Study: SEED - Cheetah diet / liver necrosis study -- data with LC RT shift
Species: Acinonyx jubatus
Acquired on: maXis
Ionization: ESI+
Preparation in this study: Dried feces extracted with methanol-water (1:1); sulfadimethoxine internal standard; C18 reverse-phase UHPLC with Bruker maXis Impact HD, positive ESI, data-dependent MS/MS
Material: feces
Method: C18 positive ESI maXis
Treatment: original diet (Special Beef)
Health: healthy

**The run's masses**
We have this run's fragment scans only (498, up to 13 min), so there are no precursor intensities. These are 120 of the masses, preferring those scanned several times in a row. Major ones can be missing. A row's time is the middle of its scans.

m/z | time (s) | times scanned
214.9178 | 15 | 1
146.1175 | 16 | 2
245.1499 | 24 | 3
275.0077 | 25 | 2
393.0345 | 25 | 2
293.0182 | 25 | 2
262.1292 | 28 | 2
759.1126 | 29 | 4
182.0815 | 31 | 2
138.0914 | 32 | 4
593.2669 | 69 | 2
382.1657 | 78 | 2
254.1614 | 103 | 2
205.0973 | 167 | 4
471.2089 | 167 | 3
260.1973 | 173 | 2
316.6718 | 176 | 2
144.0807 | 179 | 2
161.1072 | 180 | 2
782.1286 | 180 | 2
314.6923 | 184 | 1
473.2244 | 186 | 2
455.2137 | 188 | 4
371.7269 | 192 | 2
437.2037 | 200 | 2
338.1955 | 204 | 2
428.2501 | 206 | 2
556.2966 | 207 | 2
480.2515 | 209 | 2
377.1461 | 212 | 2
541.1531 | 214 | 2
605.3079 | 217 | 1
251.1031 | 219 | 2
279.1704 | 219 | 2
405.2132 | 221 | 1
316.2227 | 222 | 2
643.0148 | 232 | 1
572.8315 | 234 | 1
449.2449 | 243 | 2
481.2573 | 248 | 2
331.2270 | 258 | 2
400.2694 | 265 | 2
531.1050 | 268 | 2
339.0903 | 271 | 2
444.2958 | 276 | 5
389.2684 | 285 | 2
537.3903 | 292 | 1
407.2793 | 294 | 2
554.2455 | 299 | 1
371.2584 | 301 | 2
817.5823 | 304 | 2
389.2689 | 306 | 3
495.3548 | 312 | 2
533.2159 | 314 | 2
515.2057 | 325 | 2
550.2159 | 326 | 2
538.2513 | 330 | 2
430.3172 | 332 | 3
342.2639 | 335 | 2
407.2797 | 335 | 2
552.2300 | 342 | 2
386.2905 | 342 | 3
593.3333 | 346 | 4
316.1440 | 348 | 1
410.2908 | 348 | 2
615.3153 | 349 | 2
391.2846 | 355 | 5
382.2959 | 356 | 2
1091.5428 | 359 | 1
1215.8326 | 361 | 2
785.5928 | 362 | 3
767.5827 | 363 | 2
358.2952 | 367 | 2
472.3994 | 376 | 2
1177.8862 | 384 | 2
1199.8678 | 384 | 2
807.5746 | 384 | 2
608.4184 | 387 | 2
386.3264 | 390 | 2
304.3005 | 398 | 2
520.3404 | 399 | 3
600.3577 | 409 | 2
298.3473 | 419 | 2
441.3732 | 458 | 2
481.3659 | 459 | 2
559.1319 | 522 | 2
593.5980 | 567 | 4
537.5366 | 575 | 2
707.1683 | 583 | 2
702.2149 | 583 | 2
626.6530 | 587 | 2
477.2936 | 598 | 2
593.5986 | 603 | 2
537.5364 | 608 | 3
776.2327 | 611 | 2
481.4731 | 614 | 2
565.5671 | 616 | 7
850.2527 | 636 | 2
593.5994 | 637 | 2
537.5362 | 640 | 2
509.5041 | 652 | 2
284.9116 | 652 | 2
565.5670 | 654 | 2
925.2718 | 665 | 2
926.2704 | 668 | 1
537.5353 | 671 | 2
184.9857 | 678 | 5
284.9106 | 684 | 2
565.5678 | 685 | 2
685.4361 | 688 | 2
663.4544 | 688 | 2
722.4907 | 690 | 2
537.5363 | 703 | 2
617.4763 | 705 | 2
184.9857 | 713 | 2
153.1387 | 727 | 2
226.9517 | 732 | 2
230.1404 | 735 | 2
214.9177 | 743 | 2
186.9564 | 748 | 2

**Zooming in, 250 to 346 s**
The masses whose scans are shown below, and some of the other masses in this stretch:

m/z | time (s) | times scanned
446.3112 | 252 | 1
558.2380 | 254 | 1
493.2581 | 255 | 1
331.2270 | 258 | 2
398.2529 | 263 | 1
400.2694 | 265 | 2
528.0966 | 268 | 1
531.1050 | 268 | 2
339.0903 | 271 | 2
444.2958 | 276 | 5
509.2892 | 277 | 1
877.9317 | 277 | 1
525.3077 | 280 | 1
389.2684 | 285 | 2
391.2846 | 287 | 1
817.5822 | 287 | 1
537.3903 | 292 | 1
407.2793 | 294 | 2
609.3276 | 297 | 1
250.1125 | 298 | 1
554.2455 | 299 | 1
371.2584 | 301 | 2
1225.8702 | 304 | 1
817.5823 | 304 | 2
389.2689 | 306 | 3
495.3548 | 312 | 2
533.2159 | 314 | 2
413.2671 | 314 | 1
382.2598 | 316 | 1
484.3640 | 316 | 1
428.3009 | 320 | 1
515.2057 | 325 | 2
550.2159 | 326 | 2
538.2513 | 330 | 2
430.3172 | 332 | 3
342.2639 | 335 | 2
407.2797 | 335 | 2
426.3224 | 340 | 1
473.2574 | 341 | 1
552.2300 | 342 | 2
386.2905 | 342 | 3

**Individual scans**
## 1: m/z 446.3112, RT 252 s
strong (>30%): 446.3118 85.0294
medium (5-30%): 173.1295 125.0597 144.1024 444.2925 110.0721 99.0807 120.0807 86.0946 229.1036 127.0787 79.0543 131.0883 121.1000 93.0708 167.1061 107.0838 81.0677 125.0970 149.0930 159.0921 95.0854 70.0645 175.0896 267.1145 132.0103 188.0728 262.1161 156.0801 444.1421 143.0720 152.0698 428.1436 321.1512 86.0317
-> Tentative composition C23H44NO7+. This scan alone may not settle the call.

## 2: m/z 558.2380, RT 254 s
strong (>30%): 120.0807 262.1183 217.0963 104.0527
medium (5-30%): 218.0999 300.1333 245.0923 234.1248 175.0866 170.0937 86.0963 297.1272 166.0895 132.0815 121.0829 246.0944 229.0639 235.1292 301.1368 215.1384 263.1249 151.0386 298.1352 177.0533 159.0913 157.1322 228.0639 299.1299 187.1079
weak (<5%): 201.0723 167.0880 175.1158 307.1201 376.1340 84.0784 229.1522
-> Likely CSCCC(NC(=O)C(CC(N)=O)NC(=O)C(N)Cc1ccccc1)C(=O)NC(Cc1ccccc1)C(=O)O or a close isomer (C27H35N5O6S, [M+H]+).
Annotated peaks: 263.1249 C10H19N2O6+; 262.1183 C13H16N3O3+; 235.1292 C9H19N2O5+; 218.0999 C13H16NS+; 217.0963 C12H13N2O2+; 215.1384 C10H19N2O3+; 201.0723 C13H13S+; 187.1079 C8H15N2O3+; 175.1158 C9H19OS+; 175.0866 C10H11N2O+; 167.0880 C10H15S+; 166.0895 C6H16NO2S+; 159.0913 C10H11N2+; 151.0386 C8H7O3+; 132.0815 C9H10N+; 120.0807 C8H10N+; 104.0527 C4H10NS+; 86.0963 C5H12N+

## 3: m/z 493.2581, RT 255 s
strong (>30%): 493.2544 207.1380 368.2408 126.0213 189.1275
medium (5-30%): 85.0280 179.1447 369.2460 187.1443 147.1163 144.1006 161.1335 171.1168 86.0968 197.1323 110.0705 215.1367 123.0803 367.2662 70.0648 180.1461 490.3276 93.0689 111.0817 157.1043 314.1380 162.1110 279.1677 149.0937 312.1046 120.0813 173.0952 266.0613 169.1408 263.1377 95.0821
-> By mass alone: 171.1168 C13H15+, 147.1163 C11H15+, 123.0803 C8H11O+, 120.0813 C8H10N+, 86.0968 C5H12N+, 85.0280 C4H5O2+, 70.0648 C4H8N+. No formula scored well. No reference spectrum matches.

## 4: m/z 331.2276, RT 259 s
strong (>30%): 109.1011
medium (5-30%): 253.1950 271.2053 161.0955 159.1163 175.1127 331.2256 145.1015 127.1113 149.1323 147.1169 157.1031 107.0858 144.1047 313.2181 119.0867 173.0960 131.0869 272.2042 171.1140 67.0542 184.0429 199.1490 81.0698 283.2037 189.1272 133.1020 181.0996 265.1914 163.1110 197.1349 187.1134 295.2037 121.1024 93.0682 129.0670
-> The ion is C21H31O3+.
Annotated peaks: 331.2256 precursor; 271.2053 C19H27O+ (C2H4O2 lost); 253.1950 C19H25+ (C2H6O3 lost); 199.1490 C15H19+ (C6H12O3 lost); 189.1272 C13H17O+ (C8H14O2 lost); 175.1127 C12H15O+ (C9H16O2 lost); 173.0960 C12H13O+ (C9H18O2 lost); 163.1110 C11H15O+ (C10H16O2 lost); 161.0955 C11H13O+ (C10H18O2 lost); 159.1163 C12H15+ (C9H16O3 lost); 149.1323 C11H17+ (C10H14O3 lost); 147.1169 C11H15+ (C10H16O3 lost); 145.1015 C11H13+ (C10H18O3 lost); 133.1020 C10H13+ (C11H18O3 lost); 127.1113 C8H15O+; 109.1011 C8H13+; 107.0858 C8H11+; 81.0698 C6H9+; 67.0542 C5H7+

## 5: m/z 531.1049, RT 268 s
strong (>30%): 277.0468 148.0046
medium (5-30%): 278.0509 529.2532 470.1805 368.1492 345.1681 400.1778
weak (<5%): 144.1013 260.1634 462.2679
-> The ion is C30H20NaO8+.
Annotated peaks: 277.0468 C15H10NaO4+

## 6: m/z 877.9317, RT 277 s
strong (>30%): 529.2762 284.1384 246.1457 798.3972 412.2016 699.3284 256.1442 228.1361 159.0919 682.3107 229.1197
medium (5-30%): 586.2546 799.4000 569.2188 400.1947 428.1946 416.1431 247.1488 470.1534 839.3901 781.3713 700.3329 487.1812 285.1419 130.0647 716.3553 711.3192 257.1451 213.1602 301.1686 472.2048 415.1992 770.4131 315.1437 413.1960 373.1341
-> By mass alone: 159.0919 C10H11N2+, 130.0647 C9H8N+. No formula scored well. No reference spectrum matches.

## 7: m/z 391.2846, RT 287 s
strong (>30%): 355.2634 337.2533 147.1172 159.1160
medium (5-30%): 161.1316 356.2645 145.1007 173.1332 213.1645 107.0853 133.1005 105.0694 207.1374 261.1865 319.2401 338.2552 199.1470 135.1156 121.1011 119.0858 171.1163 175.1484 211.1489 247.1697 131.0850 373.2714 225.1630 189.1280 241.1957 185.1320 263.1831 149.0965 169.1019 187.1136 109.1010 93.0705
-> C24H39O4+; most likely C24H38O4 as [M+H]+. No structure assigned. Likely class: Steroids and steroid derivatives.
Annotated peaks: 355.2634 C24H35O2+ (2 H2O lost); 337.2533 C24H33O+ (3 H2O lost); 247.1697 C16H23O2+ (C8H16O2 lost); 241.1957 C18H25+ (C6H14O4 lost); 213.1645 C16H21+ (C8H18O4 lost); 211.1489 C16H19+; 207.1374 C13H19O2+ (C11H20O2 lost); 189.1280 C13H17O+; 185.1320 C14H17+; 175.1484 C13H19+; 173.1332 C13H17+; 171.1163 C13H15+; 169.1019 C13H13+; 161.1316 C12H17+; 159.1160 C12H15+; 149.0965 C10H13O+; 147.1172 C11H15+; 145.1007 C11H13+; 133.1005 C10H13+; 131.0850 C10H11+; 121.1011 C9H13+; 119.0858 C9H11+; 109.1010 C8H13+; 107.0853 C8H11+; 105.0694 C8H9+; 93.0705 C7H9+
Ranked candidates: CC(CCC(=O)O)C1CCC2C3CC(=O)C4CC(O)CCC4(C)C3CCC12C as [M+H]+ 16%; 3beta,7beta-Dihydroxychol-5-en-24-oic Acid, CC(CCC(=O)O)C1CCC2C3C(O)C=C4CC(O)CCC4(C)C3CCC12C as [M+H]+ 6%; Muricholic acid, CC(CCC(=O)O)C1CCC2C3C(O)C(O)C4CC(O)CCC4(C)C3CCC12C as [M+H-H2O]+ 4%; 12alpha-hydroxy-3-oxo-5beta-cholan-24-oate, CC(CCC(=O)O)C1CCC2C3CCC4CC(=O)CCC4(C)C3CC(O)C12C as [M+H]+ 4%; other 70%

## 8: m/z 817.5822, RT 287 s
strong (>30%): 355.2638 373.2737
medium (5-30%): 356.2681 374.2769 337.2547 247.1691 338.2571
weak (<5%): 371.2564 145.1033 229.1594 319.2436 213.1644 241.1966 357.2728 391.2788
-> The ion is C48H81O10+. Likely class: Steroids and steroid derivatives.
Annotated peaks: 373.2737 C24H37O3+; 355.2638 C24H35O2+; 247.1691 C16H23O2+

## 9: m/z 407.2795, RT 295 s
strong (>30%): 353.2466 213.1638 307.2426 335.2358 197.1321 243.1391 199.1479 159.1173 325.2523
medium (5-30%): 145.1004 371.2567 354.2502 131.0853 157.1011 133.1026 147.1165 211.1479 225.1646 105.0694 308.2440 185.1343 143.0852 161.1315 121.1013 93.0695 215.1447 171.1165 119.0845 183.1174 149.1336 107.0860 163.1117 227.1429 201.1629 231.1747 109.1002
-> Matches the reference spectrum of 3-alpha-7-beta-12-keto. Formula C24H38O5, ion [M+H]+, structure CC(CCC(=O)O)C1CCC2C3C(O)CC4CC(O)CCC4(C)C3CC(=O)C12C. Compound class: Steroids and steroid derivatives.
Annotated peaks: 371.2567 C24H35O3+ (2 H2O lost); 353.2466 C24H33O2+ (3 H2O lost); 335.2358 C24H31O+; 325.2523 C23H33O+; 307.2426 C23H31+; 231.1747 C16H23O+ (C8H16O4 lost); 213.1638 C16H21+ (C8H18O5 lost); 211.1479 C16H19+; 201.1629 C15H21+; 199.1479 C15H19+; 197.1321 C15H17+; 183.1174 C14H15+; 171.1165 C13H15+; 161.1315 C12H17+; 159.1173 C12H15+; 157.1011 C12H13+; 147.1165 C11H15+; 145.1004 C11H13+; 143.0852 C11H11+; 131.0853 C10H11+; 121.1013 C9H13+; 107.0860 C8H11+; 105.0694 C8H9+

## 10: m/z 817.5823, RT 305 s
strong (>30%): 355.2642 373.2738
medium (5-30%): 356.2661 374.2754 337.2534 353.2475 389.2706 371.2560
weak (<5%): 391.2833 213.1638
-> The ion is C48H81O10+. Likely class: Steroids and steroid derivatives.
Annotated peaks: 391.2833 C24H39O4+; 373.2738 C24H37O3+; 355.2642 C24H35O2+; 353.2475 C24H33O2+; 337.2534 C24H33O+

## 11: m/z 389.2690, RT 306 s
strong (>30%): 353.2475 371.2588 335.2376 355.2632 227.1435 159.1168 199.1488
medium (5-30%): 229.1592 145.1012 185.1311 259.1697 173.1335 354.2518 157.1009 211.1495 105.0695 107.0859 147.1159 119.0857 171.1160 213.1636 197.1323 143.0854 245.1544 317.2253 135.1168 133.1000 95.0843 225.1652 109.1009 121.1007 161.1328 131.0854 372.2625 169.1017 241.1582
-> The ion is C24H37O4+.
Annotated peaks: 371.2588 C24H35O3+ (H2O lost); 353.2475 C24H33O2+ (2 H2O lost); 335.2376 C24H31O+ (3 H2O lost); 317.2253 C24H29+; 259.1697 C17H23O2+ (C7H14O2 lost); 245.1544 C16H21O2+ (C8H16O2 lost); 241.1582 C17H21O+ (C7H16O3 lost); 229.1592 C16H21O+ (C8H16O3 lost); 227.1435 C16H19O+ (C8H18O3 lost); 213.1636 C16H21+ (C8H16O4 lost); 199.1488 C15H19+ (C9H18O4 lost); 197.1323 C15H17+ (C9H20O4 lost); 173.1335 C13H17+; 171.1160 C13H15+; 169.1017 C13H13+; 161.1328 C12H17+; 159.1168 C12H15+; 157.1009 C12H13+; 145.1012 C11H13+; 143.0854 C11H11+; 135.1168 C10H15+; 131.0854 C10H11+; 121.1007 C9H13+; 119.0857 C9H11+; 109.1009 C8H13+; 107.0859 C8H11+; 105.0695 C8H9+

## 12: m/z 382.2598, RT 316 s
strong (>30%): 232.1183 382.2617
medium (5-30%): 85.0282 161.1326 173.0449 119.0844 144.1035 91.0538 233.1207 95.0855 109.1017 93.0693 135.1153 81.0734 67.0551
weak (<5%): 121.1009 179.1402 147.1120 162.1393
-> C21H36NO5+; most likely C21H35NO5 as [M+H]+. No structure assigned. Likely class: Fatty Acyls.
Annotated peaks: 382.2617 precursor; 232.1183 C10H18NO5+ (C11H18 lost); 173.0449 C7H9O5+; 161.1326 C12H17+; 109.1017 C8H13+; 95.0855 C7H11+; 93.0693 C7H9+; 91.0538 C7H7+; 85.0282 C4H5O2+; 67.0551 C5H7+

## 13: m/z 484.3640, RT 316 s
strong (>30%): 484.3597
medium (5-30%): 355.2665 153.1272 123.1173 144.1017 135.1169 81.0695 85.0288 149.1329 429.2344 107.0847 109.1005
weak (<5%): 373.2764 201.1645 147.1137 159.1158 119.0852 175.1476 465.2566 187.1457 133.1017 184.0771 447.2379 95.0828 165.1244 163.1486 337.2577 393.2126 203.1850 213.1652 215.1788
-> By mass alone: 163.1486 C12H19+, 153.1272 C10H17O+, 149.1329 C11H17+, 135.1169 C10H15+, 133.1017 C10H13+, 123.1173 C9H15+, 119.0852 C9H11+, 109.1005 C8H13+, 85.0288 C4H5O2+, 81.0695 C6H9+. No formula scored well. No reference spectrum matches.

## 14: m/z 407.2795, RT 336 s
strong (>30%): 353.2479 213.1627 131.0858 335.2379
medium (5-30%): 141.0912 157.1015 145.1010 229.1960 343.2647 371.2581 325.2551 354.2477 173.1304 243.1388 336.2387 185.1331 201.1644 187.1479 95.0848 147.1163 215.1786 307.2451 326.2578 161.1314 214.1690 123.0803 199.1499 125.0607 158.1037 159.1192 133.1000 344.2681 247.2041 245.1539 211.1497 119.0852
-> C24H39O5+; most likely C24H38O5 as [M+H]+. No structure assigned.
Annotated peaks: 371.2581 C24H35O3+ (2 H2O lost); 353.2479 C24H33O2+ (3 H2O lost); 343.2647 C23H35O2+ (CH2O2 + H2O lost); 335.2379 C24H31O+; 245.1539 C16H21O2+ (C8H18O3 lost); 229.1960 C17H25+ (C7H14O5 lost); 215.1786 C16H23+ (C8H16O5 lost); 201.1644 C15H21+; 187.1479 C14H19+; 185.1331 C14H17+; 157.1015 C12H13+; 147.1163 C11H15+; 145.1010 C11H13+; 141.0912 C8H13O2+; 131.0858 C10H11+; 125.0607 C7H9O2+; 123.0803 C8H11O+; 119.0852 C9H11+; 95.0848 C7H11+
Ranked candidates for C24H38O5 [M+H]+: CC(CCC(=O)O)C1CCC2C3C(=CC(O)C12C)C1(C)CCC(O)CC1CC3O 10%; 3alpha,12beta-Dihydroxy-11-oxo-5beta-cholan-24-oic Acid, CC(CCC(=O)O)C1CCC2C3CCC4CC(O)CCC4(C)C3C(=O)C(O)C12C 6%; CC(CCC(=O)O)C1CCC2C3C(O)CC4CC(O)CCC4(C)C3C(=O)CC12C 3%; other 81%

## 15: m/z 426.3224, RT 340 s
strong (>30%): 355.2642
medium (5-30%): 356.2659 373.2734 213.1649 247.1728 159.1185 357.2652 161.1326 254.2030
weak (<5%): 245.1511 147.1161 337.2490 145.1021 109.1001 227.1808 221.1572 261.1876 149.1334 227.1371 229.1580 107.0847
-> [M+NH4]+ of C24H40O5; a weak lead is cholic acid, CC(CCC(=O)O)C1CCC2C3C(O)CC4CC(O)CCC4(C)C3CC(O)C12C or something close to it. Likely class: Steroids and steroid derivatives. This ion alone may not settle the call.
Annotated peaks: 373.2734 C24H37O3+ (2 H2O + NH3 lost); 357.2652 C20H37O5+ (C4H7N lost); 355.2642 C24H35O2+; 161.1326 C12H17+; 147.1161 C11H15+; 145.1021 C11H13+

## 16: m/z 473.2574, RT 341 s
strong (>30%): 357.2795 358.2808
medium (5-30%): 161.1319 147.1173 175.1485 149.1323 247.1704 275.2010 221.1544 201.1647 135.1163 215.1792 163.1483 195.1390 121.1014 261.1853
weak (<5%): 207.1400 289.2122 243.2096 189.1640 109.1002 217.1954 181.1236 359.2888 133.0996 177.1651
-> The ion is C24H41O7S+.

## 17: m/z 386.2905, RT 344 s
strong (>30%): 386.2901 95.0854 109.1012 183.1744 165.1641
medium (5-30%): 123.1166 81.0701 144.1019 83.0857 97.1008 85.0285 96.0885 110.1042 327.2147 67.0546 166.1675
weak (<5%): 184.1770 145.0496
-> C21H40NO5+; most likely C21H39NO5 as [M+H]+. No structure assigned.
Annotated peaks: 386.2901 precursor; 183.1744 C12H23O+; 165.1641 C12H21+; 144.1019 C7H14NO2+; 123.1166 C9H15+; 109.1012 C8H13+; 97.1008 C7H13+; 95.0854 C7H11+; 85.0285 C4H5O2+; 83.0857 C6H11+; 81.0701 C6H9+; 67.0546 C5H7+

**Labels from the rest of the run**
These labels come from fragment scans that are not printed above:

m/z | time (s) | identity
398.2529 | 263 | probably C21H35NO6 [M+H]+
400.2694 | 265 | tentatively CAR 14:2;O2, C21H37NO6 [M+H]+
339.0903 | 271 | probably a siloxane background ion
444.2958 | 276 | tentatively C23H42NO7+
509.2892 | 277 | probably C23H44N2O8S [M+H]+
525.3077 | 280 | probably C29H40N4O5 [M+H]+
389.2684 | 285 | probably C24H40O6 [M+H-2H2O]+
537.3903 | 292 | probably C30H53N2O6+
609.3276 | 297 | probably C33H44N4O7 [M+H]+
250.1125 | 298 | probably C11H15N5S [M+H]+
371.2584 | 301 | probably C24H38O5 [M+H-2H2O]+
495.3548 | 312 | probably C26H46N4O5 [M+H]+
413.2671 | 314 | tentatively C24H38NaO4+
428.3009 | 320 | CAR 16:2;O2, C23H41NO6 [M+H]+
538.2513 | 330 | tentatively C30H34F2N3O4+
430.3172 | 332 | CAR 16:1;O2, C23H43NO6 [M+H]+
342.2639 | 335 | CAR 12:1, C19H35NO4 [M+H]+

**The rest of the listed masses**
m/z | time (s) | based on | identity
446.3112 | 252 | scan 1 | tentatively C23H44NO7+
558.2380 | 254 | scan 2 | likely CSCCC(NC(=O)C(CC(N)=O)NC(=O)C(N)Cc1ccccc1)C(=O)NC(Cc1ccccc1)C(=O)O or an isomer, C27H35N5O6S [M+H]+
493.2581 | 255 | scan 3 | unknown
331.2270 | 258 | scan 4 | C21H31O3+
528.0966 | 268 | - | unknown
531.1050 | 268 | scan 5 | C30H20NaO8+
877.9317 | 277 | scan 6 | unknown
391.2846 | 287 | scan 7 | probably C24H38O4 [M+H]+
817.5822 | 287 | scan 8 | C48H81O10+
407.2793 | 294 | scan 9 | putatively 3-alpha-7-beta-12-keto, C24H38O5 [M+H]+
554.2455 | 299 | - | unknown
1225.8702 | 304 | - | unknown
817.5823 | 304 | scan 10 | C48H81O10+
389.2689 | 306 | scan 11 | C24H37O4+
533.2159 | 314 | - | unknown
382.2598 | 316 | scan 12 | probably C21H35NO5 [M+H]+
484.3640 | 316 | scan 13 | unknown
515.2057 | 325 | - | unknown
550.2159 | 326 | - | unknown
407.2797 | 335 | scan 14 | probably C24H38O5 [M+H]+
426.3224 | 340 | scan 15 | tentatively cholic acid or an isomer, C24H40O5 [M+NH4]+
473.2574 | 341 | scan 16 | probably C24H41O7S+
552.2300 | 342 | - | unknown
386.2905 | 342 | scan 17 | probably C21H39NO5 [M+H]+